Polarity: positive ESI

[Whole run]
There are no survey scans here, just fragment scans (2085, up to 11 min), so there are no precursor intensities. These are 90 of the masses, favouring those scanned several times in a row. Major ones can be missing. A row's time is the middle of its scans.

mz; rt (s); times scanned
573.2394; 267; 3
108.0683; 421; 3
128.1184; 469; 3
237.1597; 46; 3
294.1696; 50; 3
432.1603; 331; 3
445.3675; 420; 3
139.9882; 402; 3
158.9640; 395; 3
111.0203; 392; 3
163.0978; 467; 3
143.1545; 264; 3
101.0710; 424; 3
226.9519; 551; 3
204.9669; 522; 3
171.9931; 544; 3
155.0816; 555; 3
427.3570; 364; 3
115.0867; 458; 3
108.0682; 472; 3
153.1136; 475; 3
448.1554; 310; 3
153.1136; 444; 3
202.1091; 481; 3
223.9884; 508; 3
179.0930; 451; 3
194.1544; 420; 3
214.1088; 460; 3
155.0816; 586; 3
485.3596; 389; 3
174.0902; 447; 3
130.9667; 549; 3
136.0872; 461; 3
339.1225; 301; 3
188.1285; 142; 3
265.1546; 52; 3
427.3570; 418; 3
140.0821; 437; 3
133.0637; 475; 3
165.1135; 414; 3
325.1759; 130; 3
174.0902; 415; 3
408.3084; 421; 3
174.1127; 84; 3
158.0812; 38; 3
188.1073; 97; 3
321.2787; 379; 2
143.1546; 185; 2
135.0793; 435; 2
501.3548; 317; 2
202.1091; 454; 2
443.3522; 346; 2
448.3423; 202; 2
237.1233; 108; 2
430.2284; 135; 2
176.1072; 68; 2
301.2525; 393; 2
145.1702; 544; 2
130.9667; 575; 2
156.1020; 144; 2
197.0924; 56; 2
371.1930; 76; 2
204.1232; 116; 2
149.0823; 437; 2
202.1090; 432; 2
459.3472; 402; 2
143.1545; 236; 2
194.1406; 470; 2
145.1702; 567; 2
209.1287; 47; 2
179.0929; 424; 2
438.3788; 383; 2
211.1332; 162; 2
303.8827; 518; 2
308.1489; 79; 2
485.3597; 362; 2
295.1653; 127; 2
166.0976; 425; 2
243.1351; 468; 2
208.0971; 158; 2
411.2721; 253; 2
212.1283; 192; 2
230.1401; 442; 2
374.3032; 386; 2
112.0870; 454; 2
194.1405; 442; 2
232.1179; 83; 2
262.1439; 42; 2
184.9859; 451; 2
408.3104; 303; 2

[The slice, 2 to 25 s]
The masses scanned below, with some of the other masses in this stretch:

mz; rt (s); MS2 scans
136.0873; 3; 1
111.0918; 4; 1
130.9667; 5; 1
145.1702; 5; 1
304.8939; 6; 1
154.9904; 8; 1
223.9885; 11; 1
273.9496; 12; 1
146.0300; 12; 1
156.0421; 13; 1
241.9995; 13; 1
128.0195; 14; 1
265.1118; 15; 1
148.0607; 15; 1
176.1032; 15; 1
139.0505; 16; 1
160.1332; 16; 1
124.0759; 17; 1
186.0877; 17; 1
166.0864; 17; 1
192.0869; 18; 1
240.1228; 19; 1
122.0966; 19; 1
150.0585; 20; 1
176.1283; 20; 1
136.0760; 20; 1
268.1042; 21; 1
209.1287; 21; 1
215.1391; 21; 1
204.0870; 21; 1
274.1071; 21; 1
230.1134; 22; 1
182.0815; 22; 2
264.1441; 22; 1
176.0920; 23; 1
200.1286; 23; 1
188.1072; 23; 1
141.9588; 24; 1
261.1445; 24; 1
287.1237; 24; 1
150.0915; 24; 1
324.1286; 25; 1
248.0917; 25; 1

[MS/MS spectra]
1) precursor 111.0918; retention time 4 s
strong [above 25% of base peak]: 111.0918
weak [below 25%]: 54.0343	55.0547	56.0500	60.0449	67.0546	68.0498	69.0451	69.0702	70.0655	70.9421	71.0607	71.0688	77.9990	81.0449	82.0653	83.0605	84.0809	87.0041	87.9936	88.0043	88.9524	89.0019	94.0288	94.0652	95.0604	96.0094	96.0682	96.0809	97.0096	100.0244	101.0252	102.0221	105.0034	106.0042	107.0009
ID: The ion is C6H11N2+. Confidence 0.99.
Annotated peaks:
111.0918 = C6H11N2+ (precursor)
95.0604 = C5H7N2+
94.0652 = C6H8N+
84.0809 = C5H10N+
83.0605 = C4H7N2+
82.0653 = C5H8N+
81.0449 = C4H5N2+
71.0607 = C3H7N2+
70.0655 = C4H8N+
69.0702 = C5H9+
69.0451 = C3H5N2+
68.0498 = C4H6N+
67.0546 = C5H7+
56.0500 = C3H6N+
55.0547 = C4H7+
54.0343 = C3H4N+

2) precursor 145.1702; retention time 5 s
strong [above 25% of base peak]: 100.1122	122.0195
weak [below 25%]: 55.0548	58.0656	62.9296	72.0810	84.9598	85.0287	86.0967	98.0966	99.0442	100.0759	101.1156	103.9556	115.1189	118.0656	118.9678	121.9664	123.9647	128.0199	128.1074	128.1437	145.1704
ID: Ion C8H21N2+, likely [M+H]+ of C8H20N2; structure open. Confidence 0.93.
Annotated peaks:
145.1704 = C8H21N2+ (precursor)
128.1437 = C8H18N+
100.1122 = C6H14N+
72.0810 = C4H10N+
58.0656 = C3H8N+

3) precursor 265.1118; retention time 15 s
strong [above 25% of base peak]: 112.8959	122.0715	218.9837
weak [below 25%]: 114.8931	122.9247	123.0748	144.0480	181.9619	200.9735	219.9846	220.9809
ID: The ion is C12H17N4OS+. This scan alone may not settle the call. Confidence 0.98.
Annotated peaks:
144.0480 = C6H10NOS+
122.0715 = C6H8N3+

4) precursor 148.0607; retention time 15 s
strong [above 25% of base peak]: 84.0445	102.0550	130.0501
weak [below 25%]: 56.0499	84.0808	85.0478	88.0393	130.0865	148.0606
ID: Level 2: glutamic acid | C5H9NO4 | [M+H]+ | NC(CCC(=O)O)C(=O)O.
Annotated peaks:
148.0606 = C5H10NO4+ (precursor)
130.0501 = C5H8NO3+
102.0550 = C4H8NO2+
84.0445 = C4H6NO+
56.0499 = C3H6N+

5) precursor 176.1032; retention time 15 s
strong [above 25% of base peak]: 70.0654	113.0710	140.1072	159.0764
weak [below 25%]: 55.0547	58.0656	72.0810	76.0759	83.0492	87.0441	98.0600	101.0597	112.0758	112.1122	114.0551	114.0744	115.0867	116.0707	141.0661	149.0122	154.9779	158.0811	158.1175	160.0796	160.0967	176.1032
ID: [M+H]+ of C6H13N3O3. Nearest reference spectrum Citrulline, NC(=O)NCCCC(N)C(=O)O; the fit is partial, so an isomer is as likely.
Annotated peaks:
176.1032 = C6H14N3O3+ (precursor)
159.0764 = C6H11N2O3+
141.0661 = C6H9N2O2+
116.0707 = C5H10NO2+
115.0867 = C5H11N2O+
114.0551 = C5H8NO2+
113.0710 = C5H9N2O+
70.0654 = C4H8N+

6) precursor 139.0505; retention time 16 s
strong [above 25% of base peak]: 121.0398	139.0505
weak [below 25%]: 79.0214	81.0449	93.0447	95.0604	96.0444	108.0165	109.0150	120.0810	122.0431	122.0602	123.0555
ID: Tentative: Urocanic acid (C6H6N2O2, [M+H]+), O=C(O)C=Cc1c[nH]cn1, or a close isomer.
Annotated peaks:
139.0505 = C6H7N2O2+ (precursor)
121.0398 = C6H5N2O+
95.0604 = C5H7N2+
93.0447 = C5H5N2+

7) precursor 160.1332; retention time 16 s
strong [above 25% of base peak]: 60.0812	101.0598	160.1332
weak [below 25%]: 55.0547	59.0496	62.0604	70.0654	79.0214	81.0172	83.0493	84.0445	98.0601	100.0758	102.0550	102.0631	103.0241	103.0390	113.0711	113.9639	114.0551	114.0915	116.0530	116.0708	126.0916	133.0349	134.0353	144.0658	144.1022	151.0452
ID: The ion is C8H18NO2+. Confidence 1.00.
Annotated peaks:
160.1332 = C8H18NO2+ (precursor)
126.0916 = C7H12NO+
116.0708 = C5H10NO2+
114.0915 = C6H12NO+
102.0550 = C4H8NO2+
101.0598 = C5H9O2+
98.0601 = C5H8NO+
83.0493 = C5H7O+
70.0654 = C4H8N+
60.0812 = C3H10N+
55.0547 = C4H7+

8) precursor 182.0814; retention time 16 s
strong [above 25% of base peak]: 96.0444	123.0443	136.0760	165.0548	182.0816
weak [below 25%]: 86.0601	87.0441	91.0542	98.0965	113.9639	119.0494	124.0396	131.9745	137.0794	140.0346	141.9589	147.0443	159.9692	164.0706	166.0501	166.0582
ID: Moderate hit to Tyrosine, NC(Cc1ccc(O)cc1)C(=O)O; C9H11NO3 as [M+H]+. The formula is firmer than the structure.
Annotated peaks:
182.0816 = C9H12NO3+ (precursor)
165.0548 = C9H9O3+
147.0443 = C9H7O2+
136.0760 = C8H10NO+
123.0443 = C7H7O2+
119.0494 = C8H7O+
91.0542 = C7H7+

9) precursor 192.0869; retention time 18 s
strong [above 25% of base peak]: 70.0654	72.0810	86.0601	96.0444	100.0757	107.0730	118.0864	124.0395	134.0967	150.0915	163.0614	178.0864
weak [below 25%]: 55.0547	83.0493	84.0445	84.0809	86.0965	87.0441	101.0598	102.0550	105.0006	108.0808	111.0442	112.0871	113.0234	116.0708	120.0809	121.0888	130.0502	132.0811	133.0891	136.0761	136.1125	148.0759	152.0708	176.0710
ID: Tentative composition C7H14NO5+. Confidence 0.55.
Annotated peaks:
130.0502 = C5H8NO3+
124.0395 = C6H6NO2+
118.0864 = C5H12NO2+
116.0708 = C5H10NO2+
113.0234 = C5H5O3+
111.0442 = C6H7O2+
102.0550 = C4H8NO2+
101.0598 = C5H9O2+
100.0757 = C5H10NO+
96.0444 = C5H6NO+
87.0441 = C4H7O2+
86.0965 = C5H12N+
86.0601 = C4H8NO+
84.0809 = C5H10N+
84.0445 = C4H6NO+
83.0493 = C5H7O+
72.0810 = C4H10N+
70.0654 = C4H8N+
55.0547 = C4H7+

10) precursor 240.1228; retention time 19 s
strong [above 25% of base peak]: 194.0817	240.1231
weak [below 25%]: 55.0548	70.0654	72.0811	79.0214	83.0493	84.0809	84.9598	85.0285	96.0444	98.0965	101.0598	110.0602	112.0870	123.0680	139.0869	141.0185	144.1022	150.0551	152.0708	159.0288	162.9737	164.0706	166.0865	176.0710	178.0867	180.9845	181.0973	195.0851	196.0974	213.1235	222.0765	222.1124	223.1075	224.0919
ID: The ion is C12H18NO4+. Confidence 0.98.
Annotated peaks:
240.1231 = C12H18NO4+ (precursor)
224.0919 = C11H14NO4+
222.1124 = C12H16NO3+
196.0974 = C10H14NO3+
194.0817 = C10H12NO3+
178.0867 = C10H12NO2+
176.0710 = C10H10NO2+
166.0865 = C9H12NO2+
164.0706 = C9H10NO2+
152.0708 = C8H10NO2+
150.0551 = C8H8NO2+
144.1022 = C7H14NO2+
141.0185 = C6H5O4+
123.0680 = C7H9NO+•
110.0602 = C6H8NO+
101.0598 = C5H9O2+
98.0965 = C6H12N+
96.0444 = C5H6NO+
85.0285 = C4H5O2+
84.0809 = C5H10N+
83.0493 = C5H7O+
72.0811 = C4H10N+
70.0654 = C4H8N+
55.0548 = C4H7+

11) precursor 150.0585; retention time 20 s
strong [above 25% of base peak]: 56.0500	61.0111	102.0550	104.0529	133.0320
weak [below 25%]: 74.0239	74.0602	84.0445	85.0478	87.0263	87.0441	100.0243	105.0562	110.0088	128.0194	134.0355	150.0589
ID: [M+H]+ of Methionine (C5H11NO2S); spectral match. CSCCC(N)C(=O)O Isomers are not excluded.
Annotated peaks:
150.0589 = C5H12NO2S+ (precursor)
133.0320 = C5H9O2S+
104.0529 = C4H10NS+
102.0550 = C4H8NO2+
87.0263 = C4H7S+
84.0445 = C4H6NO+
74.0602 = C3H8NO+
74.0239 = C2H4NO2+
61.0111 = C2H5S+
56.0500 = C3H6N+

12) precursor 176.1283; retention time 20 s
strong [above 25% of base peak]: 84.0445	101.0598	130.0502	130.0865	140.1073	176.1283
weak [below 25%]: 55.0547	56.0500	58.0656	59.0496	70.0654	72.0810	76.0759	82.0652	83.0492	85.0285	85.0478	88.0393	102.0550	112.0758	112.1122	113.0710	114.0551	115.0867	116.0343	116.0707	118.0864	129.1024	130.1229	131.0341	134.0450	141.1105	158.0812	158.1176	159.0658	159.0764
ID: Ion C8H18NO3+, likely [M+H]+ of C8H17NO3; structure open. Confidence 0.99.
Candidates for C8H17NO3 [M+H]+, with the chance of each:
2-(1-hydroxypropan-2-ylamino)-3-methylbutanoic acid, CC(CO)NC(C(=O)O)C(C)C 0.11
not listed 0.89
Annotated peaks:
176.1283 = C8H18NO3+ (precursor)
158.1176 = C8H16NO2+
140.1073 = C8H14NO+
130.1229 = C7H16NO+
130.0865 = C6H12NO2+
118.0864 = C5H12NO2+
116.0707 = C5H10NO2+
112.1122 = C7H14N+
102.0550 = C4H8NO2+
101.0598 = C5H9O2+
88.0393 = C3H6NO2+
85.0285 = C4H5O2+
84.0445 = C4H6NO+
83.0492 = C5H7O+
82.0652 = C5H8N+
76.0759 = C3H10NO+
72.0810 = C4H10N+
70.0654 = C4H8N+
58.0656 = C3H8N+
56.0500 = C3H6N+
55.0547 = C4H7+

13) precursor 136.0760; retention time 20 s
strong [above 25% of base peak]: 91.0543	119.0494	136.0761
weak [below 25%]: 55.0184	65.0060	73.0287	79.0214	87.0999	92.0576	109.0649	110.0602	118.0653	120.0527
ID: The ion is C8H10NO+. Possibly formed in the source. Confidence 1.00.
Annotated peaks:
136.0761 = C8H10NO+ (precursor)
119.0494 = C8H7O+
118.0653 = C8H8N+
110.0602 = C6H8NO+
91.0543 = C7H7+
55.0184 = C3H3O+

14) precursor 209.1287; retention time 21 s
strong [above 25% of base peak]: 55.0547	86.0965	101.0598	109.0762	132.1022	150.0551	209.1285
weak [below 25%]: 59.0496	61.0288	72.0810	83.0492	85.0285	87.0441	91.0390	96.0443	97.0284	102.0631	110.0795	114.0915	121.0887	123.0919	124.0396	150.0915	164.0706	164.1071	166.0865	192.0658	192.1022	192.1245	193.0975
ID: Tentative composition C11H17N2O2+. Confidence 0.59.
Annotated peaks:
209.1285 = C11H17N2O2+ (precursor)
192.1022 = C11H14NO2+
164.1071 = C10H14NO+
150.0551 = C8H8NO2+
132.1022 = C6H14NO2+
124.0396 = C6H6NO2+
114.0915 = C6H12NO+
109.0762 = C6H9N2+
101.0598 = C5H9O2+
96.0443 = C5H6NO+
87.0441 = C4H7O2+
86.0965 = C5H12N+
85.0285 = C4H5O2+
83.0492 = C5H7O+
61.0288 = C2H5O2+
59.0496 = C3H7O+
55.0547 = C4H7+

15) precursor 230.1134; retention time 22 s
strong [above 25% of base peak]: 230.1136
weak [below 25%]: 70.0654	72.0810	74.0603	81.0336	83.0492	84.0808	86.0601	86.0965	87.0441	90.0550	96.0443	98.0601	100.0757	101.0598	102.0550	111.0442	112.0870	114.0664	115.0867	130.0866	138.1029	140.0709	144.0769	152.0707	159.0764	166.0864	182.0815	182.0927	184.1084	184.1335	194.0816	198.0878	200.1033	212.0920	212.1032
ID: Ion C9H16N3O4+, likely [M+H]+ of C9H15N3O4; structure open. Confidence 0.83.
Annotated peaks:
230.1136 = C9H16N3O4+ (precursor)
212.1032 = C9H14N3O3+
200.1033 = C8H14N3O3+
198.0878 = C8H12N3O3+
184.1084 = C8H14N3O2+
182.0927 = C8H12N3O2+
159.0764 = C6H11N2O3+
152.0707 = C8H10NO2+
144.0769 = C5H10N3O2+
140.0709 = C7H10NO2+
138.1029 = C7H12N3+
130.0866 = C6H12NO2+
115.0867 = C5H11N2O+
114.0664 = C4H8N3O+
112.0870 = C5H10N3+
111.0442 = C6H7O2+
102.0550 = C4H8NO2+
101.0598 = C5H9O2+
100.0757 = C5H10NO+
98.0601 = C5H8NO+
96.0443 = C5H6NO+
90.0550 = C3H8NO2+
87.0441 = C4H7O2+
86.0965 = C5H12N+
86.0601 = C4H8NO+
84.0808 = C5H10N+
83.0492 = C5H7O+
81.0336 = C5H5O+
74.0603 = C3H8NO+
72.0810 = C4H10N+
70.0654 = C4H8N+

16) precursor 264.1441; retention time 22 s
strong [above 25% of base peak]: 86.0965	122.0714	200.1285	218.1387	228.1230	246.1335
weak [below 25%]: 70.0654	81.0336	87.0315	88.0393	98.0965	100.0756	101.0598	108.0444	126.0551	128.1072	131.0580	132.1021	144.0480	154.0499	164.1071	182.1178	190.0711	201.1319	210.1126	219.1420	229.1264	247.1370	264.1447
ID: Ion C11H22NO6+, likely [M+H]+ of C11H21NO6; structure open. Confidence 0.98.
Annotated peaks:
264.1447 = C11H22NO6+ (precursor)
246.1335 = C11H20NO5+
228.1230 = C11H18NO4+
218.1387 = C10H20NO4+
210.1126 = C11H16NO3+
200.1285 = C10H18NO3+
182.1178 = C10H16NO2+
164.1071 = C10H14NO+
132.1021 = C6H14NO2+
98.0965 = C6H12N+
88.0393 = C3H6NO2+
86.0965 = C5H12N+
81.0336 = C5H5O+

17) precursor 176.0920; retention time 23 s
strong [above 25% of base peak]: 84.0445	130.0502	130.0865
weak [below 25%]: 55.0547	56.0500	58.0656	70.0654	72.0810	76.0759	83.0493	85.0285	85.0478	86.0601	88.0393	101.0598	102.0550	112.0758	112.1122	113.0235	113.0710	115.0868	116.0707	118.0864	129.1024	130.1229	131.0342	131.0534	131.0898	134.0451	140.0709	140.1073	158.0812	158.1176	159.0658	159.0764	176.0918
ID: Ion C7H14NO4+, likely [M+H]+ of C7H13NO4; structure open. Confidence 0.97.
Candidates for C7H13NO4 [M+H]+, with the chance of each:
Poly(gamma-ethyl L-glutamate), CCOC(=O)CCC(N)C(=O)O 0.48
not listed 0.52
Annotated peaks:
176.0918 = C7H14NO4+ (precursor)
159.0658 = C7H11O4+
158.0812 = C7H12NO3+
140.0709 = C7H10NO2+
134.0451 = C4H8NO4+
131.0342 = C5H7O4+
130.0865 = C6H12NO2+
130.0502 = C5H8NO3+
118.0864 = C5H12NO2+
116.0707 = C5H10NO2+
112.0758 = C6H10NO+
102.0550 = C4H8NO2+
101.0598 = C5H9O2+
88.0393 = C3H6NO2+
86.0601 = C4H8NO+
85.0285 = C4H5O2+
84.0445 = C4H6NO+
83.0493 = C5H7O+
72.0810 = C4H10N+
70.0654 = C4H8N+
56.0500 = C3H6N+
55.0547 = C4H7+

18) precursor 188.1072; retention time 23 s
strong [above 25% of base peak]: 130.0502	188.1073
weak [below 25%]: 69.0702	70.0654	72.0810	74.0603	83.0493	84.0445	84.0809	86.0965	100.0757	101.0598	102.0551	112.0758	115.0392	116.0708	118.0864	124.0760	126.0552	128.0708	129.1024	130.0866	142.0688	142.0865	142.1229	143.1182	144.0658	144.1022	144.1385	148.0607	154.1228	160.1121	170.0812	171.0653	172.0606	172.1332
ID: By mass alone: 84.0445 C4H6NO+, 70.0654 C4H8N+. Commonly read as 84.0445 (glutamate or glutamine fragment), though other structures fit.

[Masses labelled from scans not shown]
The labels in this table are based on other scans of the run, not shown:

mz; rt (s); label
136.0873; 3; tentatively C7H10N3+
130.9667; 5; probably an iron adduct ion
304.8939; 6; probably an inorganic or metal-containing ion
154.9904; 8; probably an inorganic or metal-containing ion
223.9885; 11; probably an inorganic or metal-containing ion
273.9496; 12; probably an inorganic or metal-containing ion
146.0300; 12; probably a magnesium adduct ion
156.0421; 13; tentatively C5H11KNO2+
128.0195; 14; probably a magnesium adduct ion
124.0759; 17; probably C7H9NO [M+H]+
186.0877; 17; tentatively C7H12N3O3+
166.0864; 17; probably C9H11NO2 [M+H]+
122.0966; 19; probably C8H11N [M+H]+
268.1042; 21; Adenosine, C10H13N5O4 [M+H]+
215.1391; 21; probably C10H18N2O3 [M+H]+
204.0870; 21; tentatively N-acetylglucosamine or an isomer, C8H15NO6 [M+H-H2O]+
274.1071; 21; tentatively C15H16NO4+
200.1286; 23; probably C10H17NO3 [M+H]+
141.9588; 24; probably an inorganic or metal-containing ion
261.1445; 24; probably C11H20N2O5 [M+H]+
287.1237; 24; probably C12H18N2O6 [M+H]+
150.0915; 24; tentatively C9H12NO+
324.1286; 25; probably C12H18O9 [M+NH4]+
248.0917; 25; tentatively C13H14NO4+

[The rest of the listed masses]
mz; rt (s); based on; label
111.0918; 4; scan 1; C6H11N2+
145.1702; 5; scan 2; probably C8H20N2 [M+H]+
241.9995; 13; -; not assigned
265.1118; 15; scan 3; probably C12H17N4OS+
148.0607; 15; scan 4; putatively glutamic acid, C5H9NO4 [M+H]+
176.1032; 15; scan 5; tentatively Citrulline or an isomer, C6H13N3O3 [M+H]+
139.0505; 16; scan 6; tentatively Urocanic acid or an isomer, C6H6N2O2 [M+H]+
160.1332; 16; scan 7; C8H18NO2+
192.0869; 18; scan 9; tentatively C7H14NO5+
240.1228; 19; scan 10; C12H18NO4+
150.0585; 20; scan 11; putatively Methionine, C5H11NO2S [M+H]+
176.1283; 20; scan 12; probably C8H17NO3 [M+H]+
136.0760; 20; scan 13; C8H10NO+
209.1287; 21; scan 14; tentatively C11H17N2O2+
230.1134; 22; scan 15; probably C9H15N3O4 [M+H]+
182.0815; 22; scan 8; tentatively Tyrosine or an isomer, C9H11NO3 [M+H]+
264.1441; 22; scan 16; probably C11H21NO6 [M+H]+
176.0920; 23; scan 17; probably C7H13NO4 [M+H]+
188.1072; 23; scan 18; not assigned